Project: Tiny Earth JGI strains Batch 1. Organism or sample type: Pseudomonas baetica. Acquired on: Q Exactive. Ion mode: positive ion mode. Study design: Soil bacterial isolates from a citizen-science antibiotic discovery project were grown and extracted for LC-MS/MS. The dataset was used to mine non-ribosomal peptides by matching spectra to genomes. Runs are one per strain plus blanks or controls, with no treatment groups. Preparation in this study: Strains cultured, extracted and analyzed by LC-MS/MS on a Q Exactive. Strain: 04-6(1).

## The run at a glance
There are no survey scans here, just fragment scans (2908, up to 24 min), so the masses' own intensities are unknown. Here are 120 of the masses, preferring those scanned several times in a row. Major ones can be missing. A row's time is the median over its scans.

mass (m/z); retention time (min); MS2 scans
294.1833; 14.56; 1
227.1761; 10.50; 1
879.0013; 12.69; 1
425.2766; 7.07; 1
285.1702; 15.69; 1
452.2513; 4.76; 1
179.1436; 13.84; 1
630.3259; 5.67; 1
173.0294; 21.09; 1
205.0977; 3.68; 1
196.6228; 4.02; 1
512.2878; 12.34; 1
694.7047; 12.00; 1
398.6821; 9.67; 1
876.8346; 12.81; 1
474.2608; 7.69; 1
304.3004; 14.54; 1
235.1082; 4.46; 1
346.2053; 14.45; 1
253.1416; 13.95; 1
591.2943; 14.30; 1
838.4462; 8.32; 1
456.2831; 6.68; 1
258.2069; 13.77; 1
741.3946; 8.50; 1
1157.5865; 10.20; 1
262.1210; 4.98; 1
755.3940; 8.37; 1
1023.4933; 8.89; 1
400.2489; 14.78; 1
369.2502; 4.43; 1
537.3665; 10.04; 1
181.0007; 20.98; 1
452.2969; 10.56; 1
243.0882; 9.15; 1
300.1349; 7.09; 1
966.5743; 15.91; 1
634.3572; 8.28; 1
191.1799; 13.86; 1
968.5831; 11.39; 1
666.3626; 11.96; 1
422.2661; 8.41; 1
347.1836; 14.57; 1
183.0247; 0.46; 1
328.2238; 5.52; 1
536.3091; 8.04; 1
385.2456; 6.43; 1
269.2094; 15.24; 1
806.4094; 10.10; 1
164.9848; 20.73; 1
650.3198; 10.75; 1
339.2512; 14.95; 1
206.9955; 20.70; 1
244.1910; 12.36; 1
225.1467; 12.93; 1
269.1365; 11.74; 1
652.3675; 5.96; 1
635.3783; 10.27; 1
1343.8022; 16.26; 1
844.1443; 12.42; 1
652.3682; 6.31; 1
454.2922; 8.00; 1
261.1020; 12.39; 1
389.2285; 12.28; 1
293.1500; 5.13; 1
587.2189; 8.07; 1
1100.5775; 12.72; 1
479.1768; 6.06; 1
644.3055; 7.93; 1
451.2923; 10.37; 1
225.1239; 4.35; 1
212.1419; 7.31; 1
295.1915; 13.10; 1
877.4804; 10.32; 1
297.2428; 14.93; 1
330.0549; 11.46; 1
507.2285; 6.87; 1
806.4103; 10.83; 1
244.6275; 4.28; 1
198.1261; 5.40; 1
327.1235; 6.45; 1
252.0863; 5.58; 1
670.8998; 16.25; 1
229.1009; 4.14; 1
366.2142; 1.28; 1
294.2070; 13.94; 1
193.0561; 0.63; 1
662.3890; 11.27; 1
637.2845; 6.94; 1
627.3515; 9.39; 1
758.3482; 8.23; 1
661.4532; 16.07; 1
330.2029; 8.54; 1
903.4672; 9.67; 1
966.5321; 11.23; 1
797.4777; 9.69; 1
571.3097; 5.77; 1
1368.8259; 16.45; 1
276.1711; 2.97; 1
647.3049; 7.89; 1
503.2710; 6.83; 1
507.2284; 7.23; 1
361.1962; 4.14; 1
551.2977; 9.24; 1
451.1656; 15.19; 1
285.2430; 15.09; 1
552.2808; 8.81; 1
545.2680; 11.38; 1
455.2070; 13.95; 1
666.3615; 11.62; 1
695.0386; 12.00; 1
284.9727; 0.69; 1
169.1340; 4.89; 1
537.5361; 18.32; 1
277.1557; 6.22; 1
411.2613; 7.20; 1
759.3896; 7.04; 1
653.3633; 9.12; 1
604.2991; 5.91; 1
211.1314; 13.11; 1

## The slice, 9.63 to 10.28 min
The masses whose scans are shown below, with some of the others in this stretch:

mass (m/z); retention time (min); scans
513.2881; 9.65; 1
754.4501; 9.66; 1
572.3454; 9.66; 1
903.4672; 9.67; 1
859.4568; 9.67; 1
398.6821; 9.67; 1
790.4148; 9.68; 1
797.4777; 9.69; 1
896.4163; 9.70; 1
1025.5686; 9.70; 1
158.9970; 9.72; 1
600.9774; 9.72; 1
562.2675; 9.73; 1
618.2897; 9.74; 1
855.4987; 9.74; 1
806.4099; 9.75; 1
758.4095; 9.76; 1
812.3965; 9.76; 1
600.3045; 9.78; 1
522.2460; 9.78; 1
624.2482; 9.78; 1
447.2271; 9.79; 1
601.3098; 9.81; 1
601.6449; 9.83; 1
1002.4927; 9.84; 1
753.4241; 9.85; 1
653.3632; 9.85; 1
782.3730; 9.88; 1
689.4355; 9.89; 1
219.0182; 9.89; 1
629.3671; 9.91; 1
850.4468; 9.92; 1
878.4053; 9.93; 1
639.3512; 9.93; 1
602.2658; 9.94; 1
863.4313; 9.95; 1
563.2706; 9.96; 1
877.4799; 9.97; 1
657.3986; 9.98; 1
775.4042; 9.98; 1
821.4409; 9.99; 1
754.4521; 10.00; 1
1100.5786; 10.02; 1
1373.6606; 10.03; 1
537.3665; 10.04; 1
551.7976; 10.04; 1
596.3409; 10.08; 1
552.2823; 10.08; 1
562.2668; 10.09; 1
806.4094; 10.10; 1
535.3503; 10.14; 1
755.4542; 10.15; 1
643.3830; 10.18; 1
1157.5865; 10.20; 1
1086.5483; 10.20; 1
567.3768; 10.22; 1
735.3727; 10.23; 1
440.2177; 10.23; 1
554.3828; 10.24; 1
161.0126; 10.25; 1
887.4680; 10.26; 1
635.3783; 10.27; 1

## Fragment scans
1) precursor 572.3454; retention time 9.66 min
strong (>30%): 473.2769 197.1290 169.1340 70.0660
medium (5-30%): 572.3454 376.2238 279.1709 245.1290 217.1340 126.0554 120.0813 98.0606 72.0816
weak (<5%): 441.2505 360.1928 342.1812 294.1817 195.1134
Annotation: [M+H]+ of C30H45N5O6; a weak lead is CC(C)CC(NC(=O)C(Cc1ccccc1)NC(=O)C1CCCN1C(=O)C1CCCN1C(=O)C(N)C(C)C)C(=O)O or something close to it. Class: Polypeptides.
Annotated peaks:
- m/z 572.3454 precursor
- m/z 473.2769 C25H37N4O5+ (C5H9NO lost)
- m/z 376.2238 C20H30N3O4+
- m/z 360.1928 C19H26N3O4+
- m/z 279.1709 C15H23N2O3+
- m/z 245.1290 C14H17N2O2+
- m/z 217.1340 C13H17N2O+
- m/z 197.1290 C10H17N2O2+
- m/z 169.1340 C9H17N2O+
- m/z 126.0554 C6H8NO2+
- m/z 120.0813 C8H10N+
- m/z 98.0606 C5H8NO+
- m/z 72.0816 C4H10N+
- m/z 70.0660 C4H8N+

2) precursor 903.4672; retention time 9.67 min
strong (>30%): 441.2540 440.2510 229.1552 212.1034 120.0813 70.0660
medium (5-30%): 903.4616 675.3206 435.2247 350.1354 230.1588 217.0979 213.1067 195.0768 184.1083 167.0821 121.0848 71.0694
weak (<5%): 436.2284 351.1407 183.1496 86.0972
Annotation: Likely formula C42H63N9O13 ([M+H]+, ion C42H64N9O13+). What was isolated is the M+1 isotope of that ion.

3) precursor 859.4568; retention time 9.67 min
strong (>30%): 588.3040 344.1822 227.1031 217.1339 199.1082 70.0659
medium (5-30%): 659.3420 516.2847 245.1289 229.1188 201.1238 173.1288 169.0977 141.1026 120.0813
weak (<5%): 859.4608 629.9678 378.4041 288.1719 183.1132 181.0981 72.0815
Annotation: Likely formula C41H62N8O12 ([M+H]+, ion C41H63N8O12+).
Annotated peaks:
- m/z 859.4608 precursor
- m/z 659.3420 C32H47N6O9+
- m/z 344.1822 C15H26N3O6+
- m/z 245.1289 C14H17N2O2+
- m/z 229.1188 C10H17N2O4+
- m/z 227.1031 C10H15N2O4+
- m/z 217.1339 C13H17N2O+
- m/z 201.1238 C9H17N2O3+
- m/z 199.1082 C9H15N2O3+
- m/z 181.0981 C9H13N2O2+
- m/z 173.1288 C8H17N2O2+
- m/z 169.0977 C8H13N2O2+
- m/z 141.1026 C7H13N2O+
- m/z 120.0813 C8H10N+
- m/z 72.0815 C4H10N+
- m/z 70.0659 C4H8N+

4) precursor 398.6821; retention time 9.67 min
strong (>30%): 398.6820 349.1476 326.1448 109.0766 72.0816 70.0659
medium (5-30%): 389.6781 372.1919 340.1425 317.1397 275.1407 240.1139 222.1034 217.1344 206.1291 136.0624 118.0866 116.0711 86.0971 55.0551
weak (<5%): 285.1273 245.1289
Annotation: Small ions: 136.0624 C5H6N5+, 118.0866 C5H12NO2+, 116.0711 C5H10NO2+, 109.0766 C6H9N2+, 86.0971 C5H12N+. Possible markers: 86.0971 (leucine or isoleucine immonium). No formula scored well. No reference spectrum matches.

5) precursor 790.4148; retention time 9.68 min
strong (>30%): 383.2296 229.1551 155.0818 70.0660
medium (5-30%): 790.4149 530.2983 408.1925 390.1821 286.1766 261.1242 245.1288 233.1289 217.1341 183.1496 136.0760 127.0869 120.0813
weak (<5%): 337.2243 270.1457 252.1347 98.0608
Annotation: [M+H]+ of C41H55N7O9; a weak lead is CCC(C)C(NC(=O)C1CCCN1C(=O)CNC(=O)C1CCCN1C(=O)C(Cc1ccccc1)NC(=O)C1CCCN1C(=O)C(N)Cc1ccc(O)cc1)C(=O)O or something close to it.
Annotated peaks:
- m/z 790.4149 precursor
- m/z 530.2983 C27H40N5O6+
- m/z 408.1925 C23H26N3O4+
- m/z 390.1821 C23H24N3O3+
- m/z 286.1766 C13H24N3O4+
- m/z 270.1457 C12H20N3O4+
- m/z 261.1242 C14H17N2O3+
- m/z 252.1347 C12H18N3O3+
- m/z 245.1288 C14H17N2O2+
- m/z 233.1289 C13H17N2O2+
- m/z 229.1551 C11H21N2O3+
- m/z 217.1341 C13H17N2O+
- m/z 183.1496 C10H19N2O+
- m/z 155.0818 C7H11N2O2+
- m/z 136.0760 C8H10NO+
- m/z 127.0869 C6H11N2O+
- m/z 120.0813 C8H10N+
- m/z 70.0660 C4H8N+

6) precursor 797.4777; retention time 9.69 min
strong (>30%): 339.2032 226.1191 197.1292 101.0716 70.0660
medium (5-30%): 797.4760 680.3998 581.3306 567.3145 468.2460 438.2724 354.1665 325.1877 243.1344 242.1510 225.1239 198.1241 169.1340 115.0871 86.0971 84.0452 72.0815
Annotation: Likely formula C37H64N8O11 ([M+H]+, ion C37H65N8O11+).
Annotated peaks:
- m/z 797.4760 precursor
- m/z 680.3998 C32H54N7O9+
- m/z 581.3306 C27H45N6O8+
- m/z 567.3145 C26H43N6O8+
- m/z 354.1665 C16H24N3O6+
- m/z 243.1344 C11H19N2O4+
- m/z 242.1510 C11H20N3O3+
- m/z 226.1191 C10H16N3O3+
- m/z 225.1239 C11H17N2O3+
- m/z 198.1241 C9H16N3O2+
- m/z 197.1292 C10H17N2O2+
- m/z 169.1340 C9H17N2O+
- m/z 115.0871 C5H11N2O+
- m/z 101.0716 C4H9N2O+
- m/z 86.0971 C5H12N+
- m/z 84.0452 C4H6NO+
- m/z 72.0815 C4H10N+
- m/z 70.0660 C4H8N+

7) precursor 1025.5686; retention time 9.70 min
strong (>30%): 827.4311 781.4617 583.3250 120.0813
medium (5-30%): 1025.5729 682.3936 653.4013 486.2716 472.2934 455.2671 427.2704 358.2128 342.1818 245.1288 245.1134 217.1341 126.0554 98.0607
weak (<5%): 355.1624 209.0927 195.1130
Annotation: Best ion formula, uncertain: C50H77N10O13+.
Annotated peaks:
- m/z 1025.5729 precursor
- m/z 358.2128 C20H28N3O3+
- m/z 342.1818 C19H24N3O3+
- m/z 245.1288 C14H17N2O2+
- m/z 245.1134 C10H17N2O5+
- m/z 217.1341 C13H17N2O+
- m/z 126.0554 C6H8NO2+
- m/z 120.0813 C8H10N+
- m/z 98.0607 C5H8NO+

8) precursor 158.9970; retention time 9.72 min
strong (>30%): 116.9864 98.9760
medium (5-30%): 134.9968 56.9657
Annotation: Likely inorganic or metal-containing ion.

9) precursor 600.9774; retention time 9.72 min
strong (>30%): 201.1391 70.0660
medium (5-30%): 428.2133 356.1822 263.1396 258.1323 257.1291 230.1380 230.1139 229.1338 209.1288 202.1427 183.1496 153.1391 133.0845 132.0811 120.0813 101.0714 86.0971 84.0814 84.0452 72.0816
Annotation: Small ions: 153.1391 C9H17N2+, 132.0811 C9H10N+, 120.0813 C8H10N+, 101.0714 C4H9N2O+, 86.0971 C5H12N+, 84.0814 C5H10N+, 84.0452 C4H6NO+. Possible markers: 120.0813 (phenylalanine immonium). No formula scored well. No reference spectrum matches.

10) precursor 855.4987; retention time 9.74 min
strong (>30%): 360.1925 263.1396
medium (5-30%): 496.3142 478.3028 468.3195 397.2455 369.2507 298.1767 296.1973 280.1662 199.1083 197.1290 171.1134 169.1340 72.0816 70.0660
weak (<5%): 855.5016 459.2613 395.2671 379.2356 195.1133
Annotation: [M+H]+ of C43H66N8O10; a weak lead is CC(C)C(NC(=O)C(NC(=O)C1CCCN1C(=O)C(N)C(C)O)C(C)C)C(=O)NC(C(=O)N1CCCC1C(=O)N1CCCC1C(=O)NC(Cc1ccccc1)C(=O)O)C(C)C or something close to it. Class: Polypeptides.
Annotated peaks:
- m/z 855.5016 precursor
- m/z 360.1925 C19H26N3O4+
- m/z 298.1767 C14H24N3O4+
- m/z 296.1973 C15H26N3O3+
- m/z 280.1662 C14H22N3O3+
- m/z 263.1396 C14H19N2O3+
- m/z 199.1083 C9H15N2O3+
- m/z 197.1290 C10H17N2O2+
- m/z 171.1134 C8H15N2O2+
- m/z 169.1340 C9H17N2O+
- m/z 72.0816 C4H10N+
- m/z 70.0660 C4H8N+

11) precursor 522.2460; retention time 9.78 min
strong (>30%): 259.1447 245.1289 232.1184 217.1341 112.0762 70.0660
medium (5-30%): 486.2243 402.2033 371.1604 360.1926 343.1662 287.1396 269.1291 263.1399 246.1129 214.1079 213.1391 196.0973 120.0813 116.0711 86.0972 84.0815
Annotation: Likely formula C25H35N3O9 ([M+H]+, ion C25H36N3O9+).
Ranked candidates for C25H35N3O9 [M+H]+:
- O=C(CN1CCCC1C(=O)NC(Cc1ccccc1)C(=O)N1CCCC1C(=O)O)C(O)C(O)C(O)CO (in silico): 22%
- something else: 78%
Annotated peaks:
- m/z 486.2243 C25H32N3O7+ (2 H2O lost)
- m/z 402.2033 C21H28N3O5+
- m/z 371.1604 C20H23N2O5+
- m/z 360.1926 C19H26N3O4+
- m/z 343.1662 C19H23N2O4+
- m/z 287.1396 C16H19N2O3+
- m/z 269.1291 C16H17N2O2+
- m/z 263.1399 C14H19N2O3+
- m/z 259.1447 C15H19N2O2+
- m/z 246.1129 C14H16NO3+
- m/z 245.1289 C14H17N2O2+
- m/z 232.1184 C10H18NO5+
- m/z 217.1341 C13H17N2O+
- m/z 214.1079 C10H16NO4+
- m/z 213.1391 C14H17N2+
- m/z 196.0973 C10H14NO3+
- m/z 120.0813 C8H10N+
- m/z 116.0711 C5H10NO2+
- m/z 112.0762 C6H10NO+
- m/z 86.0972 C5H12N+
- m/z 84.0815 C5H10N+
- m/z 70.0660 C4H8N+

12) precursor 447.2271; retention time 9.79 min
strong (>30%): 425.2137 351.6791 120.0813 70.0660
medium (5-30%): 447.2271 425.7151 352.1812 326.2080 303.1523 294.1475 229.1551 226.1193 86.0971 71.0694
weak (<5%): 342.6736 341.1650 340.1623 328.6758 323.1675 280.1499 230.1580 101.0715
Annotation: Small ions: 120.0813 C8H10N+, 86.0971 C5H12N+. Possible markers: 120.0813 (phenylalanine immonium). No formula scored well. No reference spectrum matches.

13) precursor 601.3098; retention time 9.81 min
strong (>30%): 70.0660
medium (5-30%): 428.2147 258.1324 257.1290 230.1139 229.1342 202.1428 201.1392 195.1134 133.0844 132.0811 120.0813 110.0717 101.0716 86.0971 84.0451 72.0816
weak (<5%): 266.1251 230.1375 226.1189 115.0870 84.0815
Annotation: Best ion formula, uncertain: C30H42N5O8+. What was isolated is the M+1 isotope of that ion.

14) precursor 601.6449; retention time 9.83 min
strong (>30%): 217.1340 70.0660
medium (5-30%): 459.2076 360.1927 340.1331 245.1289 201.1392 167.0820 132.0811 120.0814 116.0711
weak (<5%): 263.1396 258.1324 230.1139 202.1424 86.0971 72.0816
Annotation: Small ions: 167.0820 C8H11N2O2+, 132.0811 C9H10N+, 120.0814 C8H10N+, 116.0711 C5H10NO2+. No formula scored well. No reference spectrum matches.

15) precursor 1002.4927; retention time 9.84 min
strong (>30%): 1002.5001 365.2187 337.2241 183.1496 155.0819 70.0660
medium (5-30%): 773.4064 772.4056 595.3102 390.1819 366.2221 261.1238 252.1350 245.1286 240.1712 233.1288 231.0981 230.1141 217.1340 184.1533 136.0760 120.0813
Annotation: Small ions: 155.0819 C7H11N2O2+, 136.0760 C8H10NO+, 120.0813 C8H10N+. Possible markers: 136.0760 (tyrosine immonium), 120.0813 (phenylalanine immonium). No formula scored well. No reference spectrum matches.

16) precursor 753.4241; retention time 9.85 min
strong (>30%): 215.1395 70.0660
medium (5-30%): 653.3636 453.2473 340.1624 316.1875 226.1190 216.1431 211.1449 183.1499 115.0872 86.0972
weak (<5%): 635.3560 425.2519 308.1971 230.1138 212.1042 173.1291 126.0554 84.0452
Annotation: Small ions: 115.0872 C5H11N2O+, 86.0972 C5H12N+. No formula scored well. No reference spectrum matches.

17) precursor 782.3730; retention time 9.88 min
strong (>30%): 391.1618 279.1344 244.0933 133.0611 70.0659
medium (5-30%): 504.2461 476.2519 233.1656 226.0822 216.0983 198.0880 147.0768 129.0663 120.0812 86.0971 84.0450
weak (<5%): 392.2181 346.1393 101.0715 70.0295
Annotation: Small ions: 147.0768 C5H11N2O3+, 129.0663 C5H9N2O2+, 120.0812 C8H10N+, 86.0971 C5H12N+, 84.0450 C4H6NO+. No formula scored well. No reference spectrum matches.

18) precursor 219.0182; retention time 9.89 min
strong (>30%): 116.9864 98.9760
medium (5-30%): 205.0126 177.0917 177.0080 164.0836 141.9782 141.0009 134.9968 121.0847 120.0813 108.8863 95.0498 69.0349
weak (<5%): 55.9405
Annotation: No formula scored well. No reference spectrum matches.

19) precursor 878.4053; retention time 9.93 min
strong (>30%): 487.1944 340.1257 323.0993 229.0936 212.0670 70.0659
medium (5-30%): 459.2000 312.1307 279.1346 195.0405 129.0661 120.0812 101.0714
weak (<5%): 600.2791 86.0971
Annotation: Small ions: 129.0661 C5H9N2O2+, 120.0812 C8H10N+, 101.0714 C4H9N2O+. No formula scored well. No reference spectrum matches.

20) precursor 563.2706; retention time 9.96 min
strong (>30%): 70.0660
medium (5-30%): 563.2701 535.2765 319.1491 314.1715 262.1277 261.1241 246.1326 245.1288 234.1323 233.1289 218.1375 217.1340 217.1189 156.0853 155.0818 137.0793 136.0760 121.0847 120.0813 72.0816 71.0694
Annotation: Likely formula C30H35N5O6 ([M+H]+, ion C30H36N5O6+). Class: Carboxylic acids and derivatives. What was isolated is the M+1 isotope of that ion.

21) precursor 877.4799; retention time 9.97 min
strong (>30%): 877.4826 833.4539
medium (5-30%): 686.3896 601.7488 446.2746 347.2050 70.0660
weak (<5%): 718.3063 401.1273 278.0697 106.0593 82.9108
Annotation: [M+Na]+ of C43H66N8O10; a weak lead is CC(C)C(NC(=O)C(NC(=O)C1CCCN1C(=O)C(N)C(C)O)C(C)C)C(=O)NC(C(=O)N1CCCC1C(=O)N1CCCC1C(=O)NC(Cc1ccccc1)C(=O)O)C(C)C or something close to it.
Ranked candidates for C43H66N8O10 [M+Na]+:
- CC(C)C(NC(=O)C(NC(=O)C1CCCN1C(=O)C(N)C(C)O)C(C)C)C(=O)NC(C(=O)N1CCCC1C(=O)N1CCCC1C(=O)NC(Cc1ccccc1)C(=O)O)C(C)C: 29%
- something else: 71%
Annotated peaks:
- m/z 877.4826 precursor
- m/z 833.4539 C41H62N8NaO9+ (C2H4O lost)
- m/z 70.0660 C4H8N+

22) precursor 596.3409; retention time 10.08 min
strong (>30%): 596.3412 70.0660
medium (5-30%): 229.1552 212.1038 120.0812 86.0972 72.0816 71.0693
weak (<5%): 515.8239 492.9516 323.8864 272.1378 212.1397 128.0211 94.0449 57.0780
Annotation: Small ions: 120.0812 C8H10N+, 86.0972 C5H12N+. No formula scored well. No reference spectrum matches.

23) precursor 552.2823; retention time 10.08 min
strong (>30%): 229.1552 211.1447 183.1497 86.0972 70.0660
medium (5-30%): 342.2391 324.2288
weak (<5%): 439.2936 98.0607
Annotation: Best ion formula, uncertain: C27H39N5NaO6+.
Annotated peaks:
- m/z 342.2391 C17H32N3O4+
- m/z 324.2288 C17H30N3O3+
- m/z 229.1552 C11H21N2O3+
- m/z 211.1447 C11H19N2O2+
- m/z 183.1497 C10H19N2O+
- m/z 86.0972 C5H12N+
- m/z 70.0660 C4H8N+

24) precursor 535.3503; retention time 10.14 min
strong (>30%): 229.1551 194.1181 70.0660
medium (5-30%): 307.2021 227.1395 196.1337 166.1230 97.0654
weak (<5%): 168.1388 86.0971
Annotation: Best ion formula, uncertain: C28H47N4O6+. This ion alone may not settle the call.
Annotated peaks:
- m/z 307.2021 C17H27N2O3+
- m/z 229.1551 C11H21N2O3+
- m/z 227.1395 C11H19N2O3+
- m/z 196.1337 C11H18NO2+
- m/z 194.1181 C11H16NO2+
- m/z 168.1388 C10H18NO+
- m/z 166.1230 C10H16NO+
- m/z 97.0654 C6H9O+
- m/z 86.0971 C5H12N+
- m/z 70.0660 C4H8N+

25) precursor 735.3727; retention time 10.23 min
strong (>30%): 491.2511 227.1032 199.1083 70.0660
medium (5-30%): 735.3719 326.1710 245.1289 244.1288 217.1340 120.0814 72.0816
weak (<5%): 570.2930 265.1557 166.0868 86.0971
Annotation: Likely formula C38H50N6O9 ([M+H]+, ion C38H51N6O9+).
Annotated peaks:
- m/z 735.3719 precursor
- m/z 570.2930 C29H40N5O7+
- m/z 491.2511 C24H35N4O7+
- m/z 326.1710 C13H22N6O4+•
- m/z 265.1557 C14H21N2O3+
- m/z 245.1289 C14H17N2O2+
- m/z 227.1032 C10H15N2O4+
- m/z 217.1340 C13H17N2O+
- m/z 199.1083 C9H15N2O3+
- m/z 166.0868 C9H12NO2+
- m/z 120.0814 C8H10N+
- m/z 72.0816 C4H10N+
- m/z 70.0660 C4H8N+

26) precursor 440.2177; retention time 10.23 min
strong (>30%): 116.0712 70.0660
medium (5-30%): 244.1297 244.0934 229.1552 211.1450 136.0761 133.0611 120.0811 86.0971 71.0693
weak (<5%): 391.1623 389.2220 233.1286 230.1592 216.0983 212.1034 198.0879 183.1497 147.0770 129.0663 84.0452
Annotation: Small ions: 136.0761 C8H10NO+, 120.0811 C8H10N+, 116.0712 C5H10NO2+, 86.0971 C5H12N+. Possible markers: 136.0761 (tyrosine immonium). No formula scored well. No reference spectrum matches.

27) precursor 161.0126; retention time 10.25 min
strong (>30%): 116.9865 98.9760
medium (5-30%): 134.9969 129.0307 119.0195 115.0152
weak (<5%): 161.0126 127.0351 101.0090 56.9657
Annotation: Reads as magnesium adduct ion (MgC4H9O3S+).

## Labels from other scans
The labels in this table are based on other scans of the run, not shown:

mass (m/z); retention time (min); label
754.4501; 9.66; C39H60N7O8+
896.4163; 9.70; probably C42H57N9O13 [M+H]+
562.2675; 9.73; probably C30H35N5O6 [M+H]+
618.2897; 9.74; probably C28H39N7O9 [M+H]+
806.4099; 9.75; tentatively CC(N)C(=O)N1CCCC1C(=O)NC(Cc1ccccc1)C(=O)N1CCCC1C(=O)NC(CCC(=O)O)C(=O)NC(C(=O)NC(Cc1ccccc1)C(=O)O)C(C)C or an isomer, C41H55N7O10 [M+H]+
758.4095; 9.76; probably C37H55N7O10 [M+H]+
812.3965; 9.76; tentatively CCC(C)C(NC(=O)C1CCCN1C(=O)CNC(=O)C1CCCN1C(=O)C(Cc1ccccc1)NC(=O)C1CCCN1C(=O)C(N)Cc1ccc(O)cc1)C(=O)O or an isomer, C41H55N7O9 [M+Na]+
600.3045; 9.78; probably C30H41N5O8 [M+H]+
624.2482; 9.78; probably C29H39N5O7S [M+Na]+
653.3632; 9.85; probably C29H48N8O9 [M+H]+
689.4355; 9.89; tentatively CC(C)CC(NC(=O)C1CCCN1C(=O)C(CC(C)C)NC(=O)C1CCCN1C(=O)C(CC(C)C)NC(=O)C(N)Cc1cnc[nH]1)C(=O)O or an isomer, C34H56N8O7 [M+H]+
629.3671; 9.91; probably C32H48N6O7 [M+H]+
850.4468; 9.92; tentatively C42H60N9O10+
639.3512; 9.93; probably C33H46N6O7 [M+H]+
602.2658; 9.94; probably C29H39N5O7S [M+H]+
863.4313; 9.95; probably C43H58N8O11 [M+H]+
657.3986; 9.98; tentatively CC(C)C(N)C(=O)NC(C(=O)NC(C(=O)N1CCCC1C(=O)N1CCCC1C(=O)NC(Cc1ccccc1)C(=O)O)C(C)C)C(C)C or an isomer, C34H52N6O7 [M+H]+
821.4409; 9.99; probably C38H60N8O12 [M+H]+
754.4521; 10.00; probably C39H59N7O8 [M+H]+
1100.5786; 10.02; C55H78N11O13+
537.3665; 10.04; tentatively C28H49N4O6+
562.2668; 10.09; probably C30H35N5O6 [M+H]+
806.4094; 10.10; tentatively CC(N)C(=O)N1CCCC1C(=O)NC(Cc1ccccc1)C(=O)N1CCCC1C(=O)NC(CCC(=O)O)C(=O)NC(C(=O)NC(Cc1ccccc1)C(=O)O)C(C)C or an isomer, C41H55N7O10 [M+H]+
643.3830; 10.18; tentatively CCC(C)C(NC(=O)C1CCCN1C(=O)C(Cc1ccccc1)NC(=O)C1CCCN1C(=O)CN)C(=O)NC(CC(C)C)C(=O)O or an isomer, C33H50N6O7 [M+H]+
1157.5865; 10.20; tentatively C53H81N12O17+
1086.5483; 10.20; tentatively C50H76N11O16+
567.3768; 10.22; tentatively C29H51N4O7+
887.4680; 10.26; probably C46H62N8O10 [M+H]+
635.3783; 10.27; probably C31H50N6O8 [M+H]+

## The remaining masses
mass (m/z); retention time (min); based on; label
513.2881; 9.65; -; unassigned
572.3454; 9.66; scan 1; tentatively CC(C)CC(NC(=O)C(Cc1ccccc1)NC(=O)C1CCCN1C(=O)C1CCCN1C(=O)C(N)C(C)C)C(=O)O or an isomer, C30H45N5O6 [M+H]+
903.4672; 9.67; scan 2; perhaps an isotope peak of C42H64N9O13+
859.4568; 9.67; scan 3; probably C41H62N8O12 [M+H]+
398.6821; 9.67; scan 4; unassigned
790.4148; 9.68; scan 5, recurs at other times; tentatively CCC(C)C(NC(=O)C1CCCN1C(=O)CNC(=O)C1CCCN1C(=O)C(Cc1ccccc1)NC(=O)C1CCCN1C(=O)C(N)Cc1ccc(O)cc1)C(=O)O or an isomer, C41H55N7O9 [M+H]+ (perhaps background, or a peak's tail)
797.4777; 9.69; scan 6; probably C37H64N8O11 [M+H]+
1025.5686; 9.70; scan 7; tentatively C50H77N10O13+
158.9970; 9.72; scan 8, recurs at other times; probably an inorganic or metal-containing ion (perhaps background, or a peak's tail)
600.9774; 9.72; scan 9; unassigned
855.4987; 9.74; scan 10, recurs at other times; tentatively CC(C)C(NC(=O)C(NC(=O)C1CCCN1C(=O)C(N)C(C)O)C(C)C)C(=O)NC(C(=O)N1CCCC1C(=O)N1CCCC1C(=O)NC(Cc1ccccc1)C(=O)O)C(C)C or an isomer, C43H66N8O10 [M+H]+ (perhaps background, or a peak's tail)
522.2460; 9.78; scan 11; probably C25H35N3O9 [M+H]+
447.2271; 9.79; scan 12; unassigned
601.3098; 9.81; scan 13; perhaps an isotope peak of C30H42N5O8+
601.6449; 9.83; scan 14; unassigned
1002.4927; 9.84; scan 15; unassigned
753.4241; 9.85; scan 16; unassigned
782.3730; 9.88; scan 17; unassigned
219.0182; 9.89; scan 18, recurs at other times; unassigned (perhaps background, or a peak's tail)
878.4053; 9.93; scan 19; unassigned
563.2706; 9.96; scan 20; perhaps an isotope peak of C30H36N5O6+
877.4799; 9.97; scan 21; tentatively CC(C)C(NC(=O)C(NC(=O)C1CCCN1C(=O)C(N)C(C)O)C(C)C)C(=O)NC(C(=O)N1CCCC1C(=O)N1CCCC1C(=O)NC(Cc1ccccc1)C(=O)O)C(C)C or an isomer, C43H66N8O10 [M+Na]+
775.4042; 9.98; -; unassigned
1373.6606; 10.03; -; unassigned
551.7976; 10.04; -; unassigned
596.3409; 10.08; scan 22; unassigned
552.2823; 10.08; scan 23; tentatively C27H39N5NaO6+
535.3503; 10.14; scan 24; tentatively C28H47N4O6+
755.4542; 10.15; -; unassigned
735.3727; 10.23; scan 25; probably C38H50N6O9 [M+H]+
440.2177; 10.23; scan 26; unassigned
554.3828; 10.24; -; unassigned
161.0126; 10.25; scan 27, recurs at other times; probably a magnesium adduct ion (perhaps background, or a peak's tail)